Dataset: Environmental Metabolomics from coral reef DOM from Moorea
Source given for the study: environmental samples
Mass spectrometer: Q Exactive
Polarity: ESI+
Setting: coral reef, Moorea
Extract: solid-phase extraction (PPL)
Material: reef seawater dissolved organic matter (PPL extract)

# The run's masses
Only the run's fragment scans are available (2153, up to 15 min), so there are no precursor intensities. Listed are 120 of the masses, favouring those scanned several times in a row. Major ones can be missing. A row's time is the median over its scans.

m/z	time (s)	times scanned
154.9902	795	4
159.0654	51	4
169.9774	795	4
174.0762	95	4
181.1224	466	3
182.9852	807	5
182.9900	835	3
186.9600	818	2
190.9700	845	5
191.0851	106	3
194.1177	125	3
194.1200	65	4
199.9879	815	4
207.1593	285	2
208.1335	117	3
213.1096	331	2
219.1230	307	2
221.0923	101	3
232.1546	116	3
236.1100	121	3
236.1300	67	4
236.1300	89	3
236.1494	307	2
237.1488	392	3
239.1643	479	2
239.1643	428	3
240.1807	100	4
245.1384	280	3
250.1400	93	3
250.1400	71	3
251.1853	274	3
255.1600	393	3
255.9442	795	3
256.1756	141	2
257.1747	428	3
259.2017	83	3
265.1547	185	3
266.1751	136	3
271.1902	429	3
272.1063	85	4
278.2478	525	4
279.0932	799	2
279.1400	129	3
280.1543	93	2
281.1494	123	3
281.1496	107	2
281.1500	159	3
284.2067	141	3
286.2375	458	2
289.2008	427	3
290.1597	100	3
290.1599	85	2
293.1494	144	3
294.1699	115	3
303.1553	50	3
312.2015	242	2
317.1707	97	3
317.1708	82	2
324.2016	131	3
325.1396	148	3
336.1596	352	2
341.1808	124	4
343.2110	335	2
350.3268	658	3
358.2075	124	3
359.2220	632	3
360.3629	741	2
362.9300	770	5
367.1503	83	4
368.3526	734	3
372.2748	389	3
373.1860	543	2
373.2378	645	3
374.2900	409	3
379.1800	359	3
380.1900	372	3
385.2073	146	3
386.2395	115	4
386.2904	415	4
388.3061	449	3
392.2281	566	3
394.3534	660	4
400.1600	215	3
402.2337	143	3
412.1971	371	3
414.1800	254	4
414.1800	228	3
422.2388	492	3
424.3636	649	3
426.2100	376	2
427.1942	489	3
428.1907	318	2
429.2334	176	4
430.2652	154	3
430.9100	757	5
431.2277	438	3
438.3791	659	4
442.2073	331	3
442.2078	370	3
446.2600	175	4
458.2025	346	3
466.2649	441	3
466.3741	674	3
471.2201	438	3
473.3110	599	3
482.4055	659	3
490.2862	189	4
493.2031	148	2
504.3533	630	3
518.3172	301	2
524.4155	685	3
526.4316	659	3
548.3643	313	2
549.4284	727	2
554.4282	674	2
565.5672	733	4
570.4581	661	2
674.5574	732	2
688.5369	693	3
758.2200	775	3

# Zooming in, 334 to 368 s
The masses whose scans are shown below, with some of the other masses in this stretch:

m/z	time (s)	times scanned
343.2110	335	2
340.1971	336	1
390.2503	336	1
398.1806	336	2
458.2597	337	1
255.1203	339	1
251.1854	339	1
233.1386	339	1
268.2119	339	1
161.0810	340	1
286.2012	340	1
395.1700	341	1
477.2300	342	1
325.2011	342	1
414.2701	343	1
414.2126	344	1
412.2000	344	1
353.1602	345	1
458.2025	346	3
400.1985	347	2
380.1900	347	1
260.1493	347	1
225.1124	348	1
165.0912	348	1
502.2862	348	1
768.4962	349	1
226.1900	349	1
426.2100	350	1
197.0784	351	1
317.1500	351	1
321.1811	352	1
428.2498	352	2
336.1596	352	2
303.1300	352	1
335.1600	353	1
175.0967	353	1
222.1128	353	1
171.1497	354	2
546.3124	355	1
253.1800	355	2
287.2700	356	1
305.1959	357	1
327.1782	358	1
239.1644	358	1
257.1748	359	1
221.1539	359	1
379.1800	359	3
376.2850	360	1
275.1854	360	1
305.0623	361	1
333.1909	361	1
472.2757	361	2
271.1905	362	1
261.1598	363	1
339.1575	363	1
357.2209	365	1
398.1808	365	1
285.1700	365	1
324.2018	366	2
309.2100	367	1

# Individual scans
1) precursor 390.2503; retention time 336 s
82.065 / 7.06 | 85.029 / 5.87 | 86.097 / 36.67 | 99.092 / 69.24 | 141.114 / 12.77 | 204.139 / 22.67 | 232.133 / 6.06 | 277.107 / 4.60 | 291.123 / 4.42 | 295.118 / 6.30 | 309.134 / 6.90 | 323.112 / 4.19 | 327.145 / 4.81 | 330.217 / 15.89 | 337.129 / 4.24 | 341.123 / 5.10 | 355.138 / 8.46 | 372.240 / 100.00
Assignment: Ion C20H32N5O3+, likely [M+H]+ of C20H31N5O3; structure open. Class: Carboxylic acids and derivatives.
Ranked candidates for C20H31N5O3 [M+H]+: Bacithrocin A 1, CC(C)CC(=O)NC(Cc1ccccc1)C(=O)NC(C=O)CCCNC(=N)N (0.20); CC(C)CC(NC(=O)Cc1ccccc1)C(=O)NC(C=O)CCCN=C(N)N (0.13); something else (0.67)
Assigned peaks: m/z 372.240 C20H30N5O2+; m/z 330.217 C19H28N3O2+; m/z 232.133 C14H18NO2+; m/z 204.139 C13H18NO+; m/z 141.114 C6H13N4+; m/z 99.092 C5H11N2+; m/z 86.097 C5H12N+; m/z 85.029 C4H5O2+; m/z 82.065 C5H8N+

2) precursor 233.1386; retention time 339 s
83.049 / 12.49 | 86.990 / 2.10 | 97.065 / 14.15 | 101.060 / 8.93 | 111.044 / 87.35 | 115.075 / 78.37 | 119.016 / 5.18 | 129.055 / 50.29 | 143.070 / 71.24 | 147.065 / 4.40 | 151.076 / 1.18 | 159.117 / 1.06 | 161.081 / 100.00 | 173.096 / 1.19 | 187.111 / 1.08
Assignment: Ion C11H21O5+, likely [M+H]+ of C11H20O5; structure open.
Ranked candidates for C11H20O5 [M+H]+: 6-O-(4-hydroxybutyl) 1-O-methyl hexanedioate, COC(=O)CCCCC(=O)OCCCCO (0.24); 7-(4-hydroxybutoxy)-7-oxoheptanoic acid, O=C(O)CCCCCC(=O)OCCCCO (0.16); neopentyl glycol adipate, CC(C)(CO)COC(=O)CCCCC(=O)O (0.03); something else (0.57)
Assigned peaks: m/z 161.081 C7H13O4+; m/z 147.065 C6H11O4+; m/z 143.070 C7H11O3+; m/z 129.055 C6H9O3+; m/z 115.075 C6H11O2+; m/z 111.044 C6H7O2+; m/z 101.060 C5H9O2+; m/z 97.065 C6H9O+; m/z 83.049 C5H7O+

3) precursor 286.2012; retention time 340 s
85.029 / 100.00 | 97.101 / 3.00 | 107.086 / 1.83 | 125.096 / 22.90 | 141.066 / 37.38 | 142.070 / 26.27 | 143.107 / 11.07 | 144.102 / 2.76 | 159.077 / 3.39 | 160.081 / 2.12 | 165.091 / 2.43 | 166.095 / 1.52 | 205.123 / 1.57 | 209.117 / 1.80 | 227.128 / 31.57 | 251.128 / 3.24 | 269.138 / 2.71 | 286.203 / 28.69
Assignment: Level 3: CAR 8:1 | C15H27NO4 | [M+H]+.
Assigned peaks: m/z 286.203 C15H28NO4+ precursor; m/z 227.128 C12H19O4+; m/z 143.107 C8H15O2+; m/z 125.096 C8H13O+; m/z 85.029 C4H5O2+

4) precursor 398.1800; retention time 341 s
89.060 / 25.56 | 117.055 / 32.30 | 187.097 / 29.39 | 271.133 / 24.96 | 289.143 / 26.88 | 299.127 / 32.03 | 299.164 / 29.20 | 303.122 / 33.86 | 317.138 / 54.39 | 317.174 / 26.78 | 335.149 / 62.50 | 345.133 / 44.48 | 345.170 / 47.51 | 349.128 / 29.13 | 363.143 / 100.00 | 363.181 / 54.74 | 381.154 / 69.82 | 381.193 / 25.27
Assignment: Ion C19H28NO8+, likely [M+NH4]+ of C19H24O8; structure open.
Assigned peaks: m/z 381.154 C19H25O8+; m/z 363.143 C19H23O7+; m/z 349.128 C18H21O7+; m/z 345.133 C19H21O6+; m/z 335.149 C18H23O6+; m/z 317.138 C18H21O5+; m/z 299.127 C18H19O4+; m/z 289.143 C17H21O4+; m/z 271.133 C17H19O3+; m/z 187.097 C9H15O4+; m/z 117.055 C5H9O3+; m/z 89.060 C4H9O2+

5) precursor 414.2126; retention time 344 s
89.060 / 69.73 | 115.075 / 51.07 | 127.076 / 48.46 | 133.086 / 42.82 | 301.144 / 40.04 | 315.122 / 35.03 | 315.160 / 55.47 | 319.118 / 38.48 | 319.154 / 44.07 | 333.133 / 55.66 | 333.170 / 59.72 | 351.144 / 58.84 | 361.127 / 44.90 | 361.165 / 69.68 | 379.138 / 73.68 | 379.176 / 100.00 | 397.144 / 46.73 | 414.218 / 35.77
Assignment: Ion C20H32NO8+, likely [M+NH4]+ of C20H28O8; structure open.
Assigned peaks: m/z 379.176 C20H27O7+; m/z 361.165 C20H25O6+; m/z 351.144 C18H23O7+; m/z 333.170 C19H25O5+; m/z 333.133 C18H21O6+; m/z 319.154 C18H23O5+; m/z 319.118 C17H19O6+; m/z 315.160 C19H23O4+; m/z 315.122 C18H19O5+; m/z 301.144 C18H21O4+; m/z 133.086 C6H13O3+; m/z 127.076 C7H11O2+; m/z 115.075 C6H11O2+; m/z 89.060 C4H9O2+

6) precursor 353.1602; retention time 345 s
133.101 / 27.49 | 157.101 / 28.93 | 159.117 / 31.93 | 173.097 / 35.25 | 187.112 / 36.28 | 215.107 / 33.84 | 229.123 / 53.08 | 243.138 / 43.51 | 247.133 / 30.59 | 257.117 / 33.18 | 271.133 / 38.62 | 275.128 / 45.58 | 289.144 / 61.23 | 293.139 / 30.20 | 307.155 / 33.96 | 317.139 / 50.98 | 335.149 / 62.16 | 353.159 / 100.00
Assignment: Ion C18H25O7+, likely [M+H]+ of C18H24O7; structure open.
Assigned peaks: m/z 353.159 C18H25O7+ precursor; m/z 335.149 C18H23O6+; m/z 317.139 C18H21O5+; m/z 307.155 C17H23O5+; m/z 293.139 C16H21O5+; m/z 289.144 C17H21O4+; m/z 275.128 C16H19O4+; m/z 271.133 C17H19O3+; m/z 257.117 C16H17O3+; m/z 247.133 C15H19O3+; m/z 243.138 C16H19O2+; m/z 229.123 C15H17O2+; m/z 215.107 C14H15O2+; m/z 187.112 C13H15O+; m/z 173.097 C12H13O+; m/z 159.117 C12H15+; m/z 157.101 C12H13+; m/z 133.101 C10H13+

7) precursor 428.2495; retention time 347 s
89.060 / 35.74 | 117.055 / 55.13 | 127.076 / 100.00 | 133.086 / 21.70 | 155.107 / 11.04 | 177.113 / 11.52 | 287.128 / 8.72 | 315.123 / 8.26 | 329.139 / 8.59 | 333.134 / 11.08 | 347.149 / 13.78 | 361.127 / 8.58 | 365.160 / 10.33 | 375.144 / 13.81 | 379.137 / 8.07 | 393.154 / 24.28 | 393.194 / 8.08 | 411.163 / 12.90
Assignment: Ion C18H38NO10+, likely [M+NH4]+ of C18H34O10; structure open.
Assigned peaks: m/z 177.113 C8H17O4+; m/z 155.107 C9H15O2+; m/z 133.086 C6H13O3+; m/z 127.076 C7H11O2+; m/z 117.055 C5H9O3+; m/z 89.060 C4H9O2+

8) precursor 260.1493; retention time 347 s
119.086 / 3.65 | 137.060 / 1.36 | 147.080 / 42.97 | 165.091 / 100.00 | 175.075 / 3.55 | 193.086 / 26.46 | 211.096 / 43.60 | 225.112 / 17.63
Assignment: Composition C12H22NO5+; not identified further.
Assigned peaks: m/z 225.112 C12H17O4+; m/z 211.096 C11H15O4+; m/z 193.086 C11H13O3+; m/z 165.091 C10H13O2+; m/z 147.080 C10H11O+

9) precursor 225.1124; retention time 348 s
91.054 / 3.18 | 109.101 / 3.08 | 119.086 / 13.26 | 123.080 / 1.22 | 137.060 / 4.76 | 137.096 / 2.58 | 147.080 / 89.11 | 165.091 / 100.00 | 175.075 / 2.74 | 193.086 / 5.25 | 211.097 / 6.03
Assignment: Composition C12H17O4+; not identified further.
Assigned peaks: m/z 211.097 C11H15O4+; m/z 193.086 C11H13O3+; m/z 165.091 C10H13O2+; m/z 147.080 C10H11O+; m/z 137.060 C8H9O2+; m/z 119.086 C9H11+

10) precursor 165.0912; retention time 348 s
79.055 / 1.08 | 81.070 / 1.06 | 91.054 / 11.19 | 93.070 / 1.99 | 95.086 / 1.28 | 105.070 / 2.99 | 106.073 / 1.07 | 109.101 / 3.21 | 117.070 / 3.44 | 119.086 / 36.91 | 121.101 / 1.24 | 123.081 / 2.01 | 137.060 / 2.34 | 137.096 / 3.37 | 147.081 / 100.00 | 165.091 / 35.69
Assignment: Composition C10H13O2+; not identified further.
Assigned peaks: m/z 165.091 C10H13O2+ precursor; m/z 147.081 C10H11O+; m/z 119.086 C9H11+; m/z 91.054 C7H7+

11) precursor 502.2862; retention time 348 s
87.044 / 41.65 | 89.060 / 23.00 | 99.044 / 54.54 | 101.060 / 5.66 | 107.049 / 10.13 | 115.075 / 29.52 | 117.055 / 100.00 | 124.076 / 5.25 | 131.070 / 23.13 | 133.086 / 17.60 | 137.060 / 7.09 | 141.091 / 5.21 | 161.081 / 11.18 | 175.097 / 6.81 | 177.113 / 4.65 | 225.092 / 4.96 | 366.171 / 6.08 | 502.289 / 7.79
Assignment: Ion C21H44NO12+, likely [M+NH4]+ of C21H40O12; structure open.
Ranked candidates for C21H40O12 [M+NH4]+: COC(=O)CCOCCOCCOCCOCCOCCOCCOCCOCCC(=O)O (0.28); COC(=O)CCOCCOCCOCCOCCOCCOCCOCCOCC(=O)OC (0.14); CC(=O)OCCOCCOCCOCCOCCOCCOCCOCCOCCC(=O)O (0.06); something else (0.52)
Assigned peaks: m/z 502.289 C21H44NO12+ precursor; m/z 225.092 C15H13O2+; m/z 177.113 C8H17O4+; m/z 175.097 C8H15O4+; m/z 161.081 C7H13O4+; m/z 141.091 C8H13O2+; m/z 137.060 C8H9O2+; m/z 133.086 C6H13O3+; m/z 131.070 C6H11O3+; m/z 117.055 C5H9O3+; m/z 115.075 C6H11O2+; m/z 107.049 C7H7O+; m/z 101.060 C5H9O2+; m/z 99.044 C5H7O2+; m/z 89.060 C4H9O2+; m/z 87.044 C4H7O2+

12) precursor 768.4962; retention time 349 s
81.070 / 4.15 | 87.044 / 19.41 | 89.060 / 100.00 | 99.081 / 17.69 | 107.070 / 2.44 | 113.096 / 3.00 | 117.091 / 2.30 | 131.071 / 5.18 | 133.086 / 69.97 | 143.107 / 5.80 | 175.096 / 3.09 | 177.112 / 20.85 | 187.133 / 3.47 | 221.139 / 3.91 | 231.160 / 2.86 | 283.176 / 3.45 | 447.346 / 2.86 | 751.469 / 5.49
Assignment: Ion C34H74NO17+, likely [M+NH4]+ of C34H70O17; structure open. Class: Organooxygen compounds.
Ranked candidates for C34H70O17 [M+NH4]+: CCC(CO)(COCCOCCOCCOCCOCCOCCOCCO)COCCOCCOCCOCCOCCOCCOCCO (in silico) (0.07); CCC(COCCOCCOCCOCCO)(COCCOCCOCCOCCOCCO)COCCOCCOCCOCCOCCO (in silico) (0.04); something else (0.89)
Assigned peaks: m/z 751.469 C34H71O17+; m/z 177.112 C8H17O4+; m/z 143.107 C8H15O2+; m/z 133.086 C6H13O3+; m/z 131.071 C6H11O3+; m/z 99.081 C6H11O+; m/z 89.060 C4H9O2+; m/z 87.044 C4H7O2+; m/z 81.070 C6H9+

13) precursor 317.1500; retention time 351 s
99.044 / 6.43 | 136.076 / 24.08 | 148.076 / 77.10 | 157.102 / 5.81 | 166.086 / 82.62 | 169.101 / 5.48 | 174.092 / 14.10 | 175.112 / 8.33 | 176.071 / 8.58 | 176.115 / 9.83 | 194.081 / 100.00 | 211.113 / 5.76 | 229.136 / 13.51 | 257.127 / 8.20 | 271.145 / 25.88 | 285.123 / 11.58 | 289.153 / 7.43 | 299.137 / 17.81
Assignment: Composition C17H21N2O4+; not identified further.
Assigned peaks: m/z 285.123 C16H17N2O3+; m/z 211.113 C15H15O+; m/z 194.081 C10H12NO3+; m/z 176.071 C10H10NO2+; m/z 175.112 C12H15O+; m/z 174.092 C11H12NO+; m/z 169.101 C13H13+; m/z 166.086 C9H12NO2+; m/z 157.102 C12H13+; m/z 148.076 C9H10NO+; m/z 136.076 C8H10NO+; m/z 99.044 C5H7O2+

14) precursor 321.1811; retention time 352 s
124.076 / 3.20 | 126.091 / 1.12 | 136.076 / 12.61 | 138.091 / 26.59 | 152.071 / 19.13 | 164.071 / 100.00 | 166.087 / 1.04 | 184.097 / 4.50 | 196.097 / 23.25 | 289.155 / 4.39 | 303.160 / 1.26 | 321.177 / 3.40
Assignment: Best formula C17H24N2O4 as [M+H]+; not identified further.
Assigned peaks: m/z 289.155 C16H21N2O3+; m/z 196.097 C10H14NO3+; m/z 184.097 C9H14NO3+; m/z 164.071 C9H10NO2+; m/z 152.071 C8H10NO2+; m/z 138.091 C8H12NO+; m/z 136.076 C8H10NO+

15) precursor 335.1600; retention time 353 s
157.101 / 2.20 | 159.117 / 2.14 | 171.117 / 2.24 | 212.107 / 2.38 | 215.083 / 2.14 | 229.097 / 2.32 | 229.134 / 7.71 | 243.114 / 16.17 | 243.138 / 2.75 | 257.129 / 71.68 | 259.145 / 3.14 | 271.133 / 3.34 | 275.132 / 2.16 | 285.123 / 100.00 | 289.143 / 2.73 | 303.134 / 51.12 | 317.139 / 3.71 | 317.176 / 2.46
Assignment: Ion C17H23N2O5+, likely [M+H]+ of C17H22N2O5; structure open.
Assigned peaks: m/z 303.134 C16H19N2O4+; m/z 285.123 C16H17N2O3+; m/z 257.129 C15H17N2O2+; m/z 229.134 C14H17N2O+

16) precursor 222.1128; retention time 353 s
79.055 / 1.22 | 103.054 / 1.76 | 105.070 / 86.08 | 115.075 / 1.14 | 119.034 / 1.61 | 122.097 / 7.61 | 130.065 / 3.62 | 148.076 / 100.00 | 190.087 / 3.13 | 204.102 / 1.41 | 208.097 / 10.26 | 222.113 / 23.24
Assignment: Ion C12H16NO3+, likely [M+H]+ of C12H15NO3; structure open. Class: Fatty Acyls.
Ranked candidates for C12H15NO3 [M+H]+: methyl 3-oxo-3-(2-phenylethylamino)propanoate, COC(=O)CC(=O)NCCc1ccccc1 (0.18); O=C(O)CCC(=O)NCCc1ccccc1 (0.04); something else (0.78)
Assigned peaks: m/z 222.113 C12H16NO3+ precursor; m/z 208.097 C11H14NO3+; m/z 148.076 C9H10NO+; m/z 122.097 C8H12N+; m/z 105.070 C8H9+

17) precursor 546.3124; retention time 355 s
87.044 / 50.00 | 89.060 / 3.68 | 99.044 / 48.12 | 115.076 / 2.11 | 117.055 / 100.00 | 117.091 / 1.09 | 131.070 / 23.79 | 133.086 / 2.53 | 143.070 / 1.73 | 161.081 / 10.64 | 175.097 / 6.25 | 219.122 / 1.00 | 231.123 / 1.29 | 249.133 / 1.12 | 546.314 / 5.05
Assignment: Ion C23H48NO13+, likely [M+NH4]+ of C23H44O13; structure open. Class: Carboxylic acids and derivatives.
Ranked candidates for C23H44O13 [M+NH4]+: COC(=O)CCOCCOCCOCCOCCOCCOCCOCCOCCOCCC(=O)O (0.18); COC(=O)CCOCCOCCOCCOCCOCCOCCOCCOCCOCC(=O)OC (0.06); something else (0.76)
Assigned peaks: m/z 546.314 C23H48NO13+ precursor; m/z 175.097 C8H15O4+; m/z 161.081 C7H13O4+; m/z 131.070 C6H11O3+; m/z 117.055 C5H9O3+; m/z 99.044 C5H7O2+; m/z 87.044 C4H7O2+

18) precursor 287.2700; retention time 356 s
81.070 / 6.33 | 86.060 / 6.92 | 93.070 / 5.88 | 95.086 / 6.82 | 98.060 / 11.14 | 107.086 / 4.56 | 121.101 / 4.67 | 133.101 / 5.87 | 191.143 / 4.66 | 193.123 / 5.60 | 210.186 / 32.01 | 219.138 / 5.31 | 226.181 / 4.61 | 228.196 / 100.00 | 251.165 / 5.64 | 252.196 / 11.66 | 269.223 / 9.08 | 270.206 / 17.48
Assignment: Composition C16H35N2O2+; not identified further.
Assigned peaks: m/z 228.196 C13H26NO2+; m/z 210.186 C13H24NO+; m/z 133.101 C10H13+; m/z 121.101 C9H13+; m/z 107.086 C8H11+; m/z 98.060 C5H8NO+; m/z 95.086 C7H11+; m/z 93.070 C7H9+; m/z 86.060 C4H8NO+; m/z 81.070 C6H9+

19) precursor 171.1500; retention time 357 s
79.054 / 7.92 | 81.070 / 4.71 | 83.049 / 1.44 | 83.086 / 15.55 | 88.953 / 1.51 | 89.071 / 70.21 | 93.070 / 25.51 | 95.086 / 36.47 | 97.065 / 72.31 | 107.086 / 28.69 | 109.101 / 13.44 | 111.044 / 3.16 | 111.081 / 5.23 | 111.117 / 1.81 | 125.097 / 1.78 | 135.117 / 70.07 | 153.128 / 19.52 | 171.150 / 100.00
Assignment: Ion C9H19N2O+, likely [M+H]+ of C9H18N2O; structure open.
Assigned peaks: m/z 171.150 C9H19N2O+ precursor; m/z 111.081 C7H11O+; m/z 109.101 C8H13+; m/z 107.086 C8H11+; m/z 97.065 C6H9O+; m/z 95.086 C7H11+; m/z 93.070 C7H9+; m/z 89.071 C3H9N2O+; m/z 83.086 C6H11+; m/z 81.070 C6H9+; m/z 79.054 C6H7+

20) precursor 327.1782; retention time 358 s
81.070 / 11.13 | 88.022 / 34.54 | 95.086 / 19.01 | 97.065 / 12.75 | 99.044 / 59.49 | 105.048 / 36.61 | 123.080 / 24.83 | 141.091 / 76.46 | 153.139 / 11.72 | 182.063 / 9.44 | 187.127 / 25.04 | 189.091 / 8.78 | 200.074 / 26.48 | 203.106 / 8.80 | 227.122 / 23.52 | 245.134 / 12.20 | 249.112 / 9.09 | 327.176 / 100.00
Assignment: Ion C15H28NaO6+, likely [M+Na]+ of C15H28O6; structure open. This ion alone may not settle the call.
Assigned peaks: m/z 327.176 C15H28NaO6+ precursor; m/z 203.106 C13H15O2+; m/z 189.091 C12H13O2+; m/z 141.091 C8H13O2+; m/z 123.080 C8H11O+; m/z 99.044 C5H7O2+; m/z 97.065 C6H9O+; m/z 95.086 C7H11+; m/z 81.070 C6H9+

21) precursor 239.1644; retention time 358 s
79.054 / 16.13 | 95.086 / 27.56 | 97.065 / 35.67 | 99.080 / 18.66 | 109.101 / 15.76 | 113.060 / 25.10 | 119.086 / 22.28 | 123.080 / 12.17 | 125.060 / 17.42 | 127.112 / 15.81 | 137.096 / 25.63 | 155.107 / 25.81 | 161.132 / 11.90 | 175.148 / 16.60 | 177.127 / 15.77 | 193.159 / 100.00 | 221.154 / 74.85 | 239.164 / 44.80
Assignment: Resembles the [M+H-H2O]+ spectrum of 5-(6-Methyl-6-hydroxyheptyl)furan-2(5H)-one (CC(C)(O)CCCCCC1C=CC(=O)O1, m/z 195.1380); the precursor differs by +C2H4O. That gives C14H23O3+. The link is tentative.
Assigned peaks: m/z 239.164 C14H23O3+ precursor; m/z 221.154 C14H21O2+; m/z 193.159 C13H21O+; m/z 177.127 C12H17O+; m/z 155.107 C9H15O2+; m/z 137.096 C9H13O+; m/z 127.112 C8H15O+; m/z 125.060 C7H9O2+; m/z 123.080 C8H11O+; m/z 119.086 C9H11+; m/z 113.060 C6H9O2+; m/z 109.101 C8H13+; m/z 99.080 C6H11O+; m/z 97.065 C6H9O+; m/z 95.086 C7H11+; m/z 79.054 C6H7+

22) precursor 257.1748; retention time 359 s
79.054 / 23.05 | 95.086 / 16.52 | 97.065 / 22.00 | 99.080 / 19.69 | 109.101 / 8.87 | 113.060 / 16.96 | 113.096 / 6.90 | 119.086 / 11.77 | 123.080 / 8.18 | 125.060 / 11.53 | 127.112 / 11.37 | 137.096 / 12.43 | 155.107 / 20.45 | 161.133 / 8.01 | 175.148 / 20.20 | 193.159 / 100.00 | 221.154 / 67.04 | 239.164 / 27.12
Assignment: Ion C14H25O4+, likely [M+H]+ of C14H24O4; structure open.
Assigned peaks: m/z 239.164 C14H23O3+; m/z 221.154 C14H21O2+; m/z 193.159 C13H21O+; m/z 175.148 C13H19+; m/z 161.133 C12H17+; m/z 155.107 C9H15O2+; m/z 137.096 C9H13O+; m/z 127.112 C8H15O+; m/z 125.060 C7H9O2+; m/z 123.080 C8H11O+; m/z 119.086 C9H11+; m/z 113.096 C7H13O+; m/z 113.060 C6H9O2+; m/z 109.101 C8H13+; m/z 99.080 C6H11O+; m/z 97.065 C6H9O+; m/z 95.086 C7H11+; m/z 79.054 C6H7+

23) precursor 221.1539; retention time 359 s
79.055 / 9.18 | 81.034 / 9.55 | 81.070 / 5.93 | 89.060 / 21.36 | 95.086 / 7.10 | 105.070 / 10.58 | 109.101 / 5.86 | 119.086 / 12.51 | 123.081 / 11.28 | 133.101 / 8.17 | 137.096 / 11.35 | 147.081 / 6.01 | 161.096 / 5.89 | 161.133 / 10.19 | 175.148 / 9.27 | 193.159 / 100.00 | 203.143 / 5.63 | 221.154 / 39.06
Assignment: Composition C14H21O2+; not identified further.
Assigned peaks: m/z 221.154 C14H21O2+ precursor; m/z 203.143 C14H19O+; m/z 193.159 C13H21O+; m/z 175.148 C13H19+; m/z 161.133 C12H17+; m/z 161.096 C11H13O+; m/z 147.081 C10H11O+; m/z 137.096 C9H13O+; m/z 133.101 C10H13+; m/z 123.081 C8H11O+; m/z 119.086 C9H11+; m/z 109.101 C8H13+; m/z 105.070 C8H9+; m/z 95.086 C7H11+; m/z 81.070 C6H9+; m/z 81.034 C5H5O+; m/z 79.055 C6H7+

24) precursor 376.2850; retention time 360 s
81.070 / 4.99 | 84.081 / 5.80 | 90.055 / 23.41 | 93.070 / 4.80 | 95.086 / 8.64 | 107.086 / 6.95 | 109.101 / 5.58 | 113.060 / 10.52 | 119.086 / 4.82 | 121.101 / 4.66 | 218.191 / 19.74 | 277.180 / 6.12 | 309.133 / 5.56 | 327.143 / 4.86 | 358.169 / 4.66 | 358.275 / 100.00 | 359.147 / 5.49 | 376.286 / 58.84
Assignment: Composition C23H38NO3+; not identified further.
Assigned peaks: m/z 376.286 C23H38NO3+ precursor; m/z 358.275 C23H36NO2+; m/z 277.180 C17H25O3+; m/z 218.191 C15H24N+; m/z 121.101 C9H13+; m/z 119.086 C9H11+; m/z 113.060 C6H9O2+; m/z 109.101 C8H13+; m/z 107.086 C8H11+; m/z 95.086 C7H11+; m/z 93.070 C7H9+; m/z 90.055 C3H8NO2+; m/z 84.081 C5H10N+; m/z 81.070 C6H9+

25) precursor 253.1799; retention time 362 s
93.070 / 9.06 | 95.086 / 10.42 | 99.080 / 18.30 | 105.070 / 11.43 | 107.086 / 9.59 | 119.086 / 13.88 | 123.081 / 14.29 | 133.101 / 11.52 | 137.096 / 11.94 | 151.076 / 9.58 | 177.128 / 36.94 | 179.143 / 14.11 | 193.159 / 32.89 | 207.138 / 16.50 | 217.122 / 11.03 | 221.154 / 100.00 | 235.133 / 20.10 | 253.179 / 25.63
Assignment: Level 3: related to the [M+H]+ ion of Methyl jasmonate, CCC=CCC1C(=O)CCC1CC(=O)OC, with +C2H4 (+28.0313 Da). Ion C15H25O3+, neutral C15H24O3. Treat the relationship as a lead only.
Assigned peaks: m/z 253.179 C15H25O3+ precursor; m/z 221.154 C14H21O2+; m/z 207.138 C13H19O2+; m/z 193.159 C13H21O+; m/z 179.143 C12H19O+; m/z 177.128 C12H17O+; m/z 151.076 C9H11O2+; m/z 137.096 C9H13O+; m/z 133.101 C10H13+; m/z 123.081 C8H11O+; m/z 119.086 C9H11+; m/z 107.086 C8H11+; m/z 105.070 C8H9+; m/z 95.086 C7H11+; m/z 93.070 C7H9+

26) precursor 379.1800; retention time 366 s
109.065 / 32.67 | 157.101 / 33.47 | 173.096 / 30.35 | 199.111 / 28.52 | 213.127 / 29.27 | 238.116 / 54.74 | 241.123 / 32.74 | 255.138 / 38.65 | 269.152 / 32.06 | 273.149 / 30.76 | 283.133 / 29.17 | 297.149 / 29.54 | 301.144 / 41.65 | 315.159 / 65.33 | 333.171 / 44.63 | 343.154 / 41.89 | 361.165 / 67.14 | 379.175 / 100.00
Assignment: Reads as calcium adduct ion (CaC16H34NO4Cl+).

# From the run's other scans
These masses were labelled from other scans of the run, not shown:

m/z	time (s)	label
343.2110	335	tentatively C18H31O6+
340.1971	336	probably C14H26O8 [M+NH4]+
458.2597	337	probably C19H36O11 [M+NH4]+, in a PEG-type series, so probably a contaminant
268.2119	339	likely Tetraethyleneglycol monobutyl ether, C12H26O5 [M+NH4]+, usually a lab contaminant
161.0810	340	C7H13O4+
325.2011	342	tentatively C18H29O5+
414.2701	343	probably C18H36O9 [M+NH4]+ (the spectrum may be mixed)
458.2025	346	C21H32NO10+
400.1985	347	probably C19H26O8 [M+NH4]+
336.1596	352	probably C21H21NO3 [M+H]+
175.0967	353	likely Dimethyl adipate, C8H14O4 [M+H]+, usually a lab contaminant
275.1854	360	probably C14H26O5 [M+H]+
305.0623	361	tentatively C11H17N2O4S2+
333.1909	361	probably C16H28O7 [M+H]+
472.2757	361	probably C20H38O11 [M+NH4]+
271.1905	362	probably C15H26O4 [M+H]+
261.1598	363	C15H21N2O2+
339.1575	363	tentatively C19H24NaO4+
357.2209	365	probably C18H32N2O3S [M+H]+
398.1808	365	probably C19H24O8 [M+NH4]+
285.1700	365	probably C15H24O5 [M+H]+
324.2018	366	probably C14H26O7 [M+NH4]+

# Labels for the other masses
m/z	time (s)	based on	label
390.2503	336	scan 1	probably C20H31N5O3 [M+H]+
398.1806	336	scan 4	probably C19H24O8 [M+NH4]+
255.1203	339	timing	probably [M+Na]+ of the molecule that gives 233.1386 (C11H20O5)
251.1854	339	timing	probably [M+H]+ of the molecule that gives 268.2119 (likely Tetraethyleneglycol monobutyl ether), usually a lab contaminant
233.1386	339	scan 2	probably C11H20O5 [M+H]+
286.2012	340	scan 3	CAR 8:1, C15H27NO4 [M+H]+
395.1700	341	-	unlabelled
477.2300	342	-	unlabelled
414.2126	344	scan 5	probably C20H28O8 [M+NH4]+
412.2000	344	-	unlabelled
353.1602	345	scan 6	probably C18H24O7 [M+H]+
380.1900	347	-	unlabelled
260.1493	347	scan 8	C12H22NO5+
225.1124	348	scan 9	C12H17O4+
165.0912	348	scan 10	C10H13O2+
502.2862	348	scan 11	probably C21H40O12 [M+NH4]+, in a PEG-type series, so probably a contaminant
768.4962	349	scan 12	probably C34H70O17 [M+NH4]+, in a PEG-type series, so probably a contaminant
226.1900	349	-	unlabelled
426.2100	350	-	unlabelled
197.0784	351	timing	probably [M+Na]+ of the molecule that gives 175.0967 (likely Dimethyl adipate), usually a lab contaminant
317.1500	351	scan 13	C17H21N2O4+
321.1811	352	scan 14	probably C17H24N2O4 [M+H]+
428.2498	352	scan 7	probably C18H34O10 [M+NH4]+
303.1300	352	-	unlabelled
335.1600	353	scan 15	probably C17H22N2O5 [M+H]+
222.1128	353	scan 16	probably C12H15NO3 [M+H]+
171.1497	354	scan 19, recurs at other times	probably C9H18N2O [M+H]+ (perhaps background, or a peak's tail)
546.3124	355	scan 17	probably C23H44O13 [M+NH4]+, in a PEG-type series, so probably a contaminant
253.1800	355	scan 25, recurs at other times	probably C15H24O3 [M+H]+ (perhaps background, or a peak's tail)
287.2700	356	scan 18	C16H35N2O2+
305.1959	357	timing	probably [M+H]+ of the molecule that gives 327.1782 (C15H28O6)
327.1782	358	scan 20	probably C15H28O6 [M+Na]+
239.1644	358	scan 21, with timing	probably [M+H-2H2O]+ of the molecule that gives 275.1854 (C14H26O5)
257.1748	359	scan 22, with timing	probably [M+H-H2O]+ of the molecule that gives 275.1854 (C14H26O5)
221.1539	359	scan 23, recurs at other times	C14H21O2+ (perhaps background, or a peak's tail)
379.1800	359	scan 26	probably a calcium adduct ion
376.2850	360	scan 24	C23H38NO3+
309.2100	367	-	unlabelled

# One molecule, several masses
- At 339 s, 2 masses probably come from one molecule, C11H20O5: 233.1386 [M+H]+ and 255.1203 [M+Na]+.
- At 339 s, 2 masses probably come from one molecule, likely Tetraethyleneglycol monobutyl ether (C12H26O5), usually a lab contaminant: 268.2119 [M+NH4]+ and 251.1854 [M+H]+.
- At 353 s, 2 masses probably come from one molecule, likely Dimethyl adipate (C8H14O4), usually a lab contaminant: 175.0967 [M+H]+ and 197.0784 [M+Na]+.
- At 358 s, 2 masses probably come from one molecule, C15H28O6: 327.1782 [M+Na]+ and 305.1959 [M+H]+.
- At 360 s, 3 masses probably come from one molecule, C14H26O5: 275.1854 [M+H]+, 257.1748 [M+H-H2O]+ and 239.1644 [M+H-2H2O]+.